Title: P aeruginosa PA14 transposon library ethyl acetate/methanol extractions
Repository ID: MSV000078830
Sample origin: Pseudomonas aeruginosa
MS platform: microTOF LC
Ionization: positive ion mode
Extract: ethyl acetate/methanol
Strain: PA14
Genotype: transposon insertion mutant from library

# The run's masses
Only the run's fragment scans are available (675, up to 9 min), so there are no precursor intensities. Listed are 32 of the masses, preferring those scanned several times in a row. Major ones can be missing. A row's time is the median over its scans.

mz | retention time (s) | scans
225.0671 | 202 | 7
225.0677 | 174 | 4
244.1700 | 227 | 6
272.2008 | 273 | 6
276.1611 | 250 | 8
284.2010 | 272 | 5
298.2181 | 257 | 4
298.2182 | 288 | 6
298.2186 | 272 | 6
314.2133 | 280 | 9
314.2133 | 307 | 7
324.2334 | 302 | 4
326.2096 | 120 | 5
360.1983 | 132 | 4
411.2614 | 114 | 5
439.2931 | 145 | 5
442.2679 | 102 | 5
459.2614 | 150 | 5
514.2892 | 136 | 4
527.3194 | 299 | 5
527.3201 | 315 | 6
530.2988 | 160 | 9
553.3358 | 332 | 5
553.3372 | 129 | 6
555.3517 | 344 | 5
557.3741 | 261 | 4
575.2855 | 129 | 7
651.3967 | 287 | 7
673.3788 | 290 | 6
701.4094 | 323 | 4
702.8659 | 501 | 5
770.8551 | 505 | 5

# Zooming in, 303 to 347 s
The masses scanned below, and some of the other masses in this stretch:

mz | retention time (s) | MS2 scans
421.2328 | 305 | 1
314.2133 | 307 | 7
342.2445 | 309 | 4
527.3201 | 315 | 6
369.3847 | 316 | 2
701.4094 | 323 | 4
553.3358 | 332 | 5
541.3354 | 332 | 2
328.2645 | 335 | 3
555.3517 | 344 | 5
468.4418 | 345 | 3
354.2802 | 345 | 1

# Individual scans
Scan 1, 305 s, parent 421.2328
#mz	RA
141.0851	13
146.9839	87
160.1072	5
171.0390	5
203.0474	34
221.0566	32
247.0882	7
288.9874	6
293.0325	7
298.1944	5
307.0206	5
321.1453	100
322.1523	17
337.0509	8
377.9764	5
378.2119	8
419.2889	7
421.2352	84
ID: Likely formula C18H39O7P ([M+Na]+, ion C18H39NaO7P+). Confidence 0.97.
Ranked candidates for C18H39O7P [M+Na]+:
- Tri(butoxyethyl)phosphate, CCCCOCCOP(=O)(OCCOCCCC)OCCOCCCC: 0.17
- something else: 0.83
Fragment ions:
- 421.2352 precursor
- 321.1453 C12H27NaO6P+
- 146.9839 C4H4O4P+

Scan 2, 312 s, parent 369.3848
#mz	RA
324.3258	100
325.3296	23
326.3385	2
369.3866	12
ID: Likely formula C23H48N2O ([M+H]+, ion C23H49N2O+). Confidence 0.95. Class: Fatty Acyls.
Ranked candidates for C23H48N2O [M+H]+:
- Stearamidopropyl dimethylamine, CCCCCCCCCCCCCCCCCC(=O)NCCCN(C)C: 0.63
- something else: 0.37
Fragment ions:
- 369.3866 precursor
- 324.3258 C21H42NO+ (C2H7N lost)

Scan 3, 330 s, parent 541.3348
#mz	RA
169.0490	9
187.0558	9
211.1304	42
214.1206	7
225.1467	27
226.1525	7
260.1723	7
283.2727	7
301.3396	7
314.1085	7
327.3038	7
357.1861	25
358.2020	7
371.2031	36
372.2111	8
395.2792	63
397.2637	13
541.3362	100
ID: Likely formula C27H50O9 ([M+Na]+, ion C27H50NaO9+). Confidence 0.94.
Ranked candidates for C27H50O9 [M+Na]+:
- CCCCCCCCC(CC(=O)OC(CCCCCCC)CC(=O)O)OC1OC(C)C(O)C(O)C1O: 0.07
- CCCCCCCCC(CC(=O)O)OC(=O)CC(CCCCCCC)OC1OC(C)C(O)C(O)C1O (in silico): 0.06
- something else: 0.87
Fragment ions:
- 541.3362 precursor
- 357.1861 C16H30NaO7+

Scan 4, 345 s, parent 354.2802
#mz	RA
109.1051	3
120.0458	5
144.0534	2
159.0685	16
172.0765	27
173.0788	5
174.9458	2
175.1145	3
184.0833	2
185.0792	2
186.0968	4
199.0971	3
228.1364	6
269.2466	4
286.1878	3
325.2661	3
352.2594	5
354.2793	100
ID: Likely formula C24H35NO ([M+H]+, ion C24H36NO+). Confidence 0.93. Class: Quinolines and derivatives.
Ranked candidates for C24H35NO [M+H]+:
- CCCCCCCCC=CCCCCCc1cc(=O)c2ccccc2[nH]1 (in silico): 0.12
- something else: 0.88
Fragment ions:
- 354.2793 precursor
- 228.1364 C15H18NO+
- 172.0765 C11H10NO+
- 120.0458 C7H6NO+

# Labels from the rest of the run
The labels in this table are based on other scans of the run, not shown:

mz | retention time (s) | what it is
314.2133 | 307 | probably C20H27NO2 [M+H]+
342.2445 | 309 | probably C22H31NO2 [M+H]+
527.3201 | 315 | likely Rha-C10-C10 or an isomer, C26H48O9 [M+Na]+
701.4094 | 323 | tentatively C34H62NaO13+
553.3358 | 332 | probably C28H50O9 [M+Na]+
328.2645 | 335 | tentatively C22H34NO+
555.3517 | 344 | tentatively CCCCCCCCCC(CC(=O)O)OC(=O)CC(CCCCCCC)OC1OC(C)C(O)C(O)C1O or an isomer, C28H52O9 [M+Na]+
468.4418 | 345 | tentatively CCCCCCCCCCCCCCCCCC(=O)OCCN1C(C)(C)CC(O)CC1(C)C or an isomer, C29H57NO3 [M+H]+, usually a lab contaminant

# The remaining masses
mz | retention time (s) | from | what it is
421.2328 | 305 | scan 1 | probably C18H39O7P [M+Na]+
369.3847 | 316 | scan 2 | probably C23H48N2O [M+H]+
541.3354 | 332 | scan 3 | probably C27H50O9 [M+Na]+
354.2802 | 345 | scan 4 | probably C24H35NO [M+H]+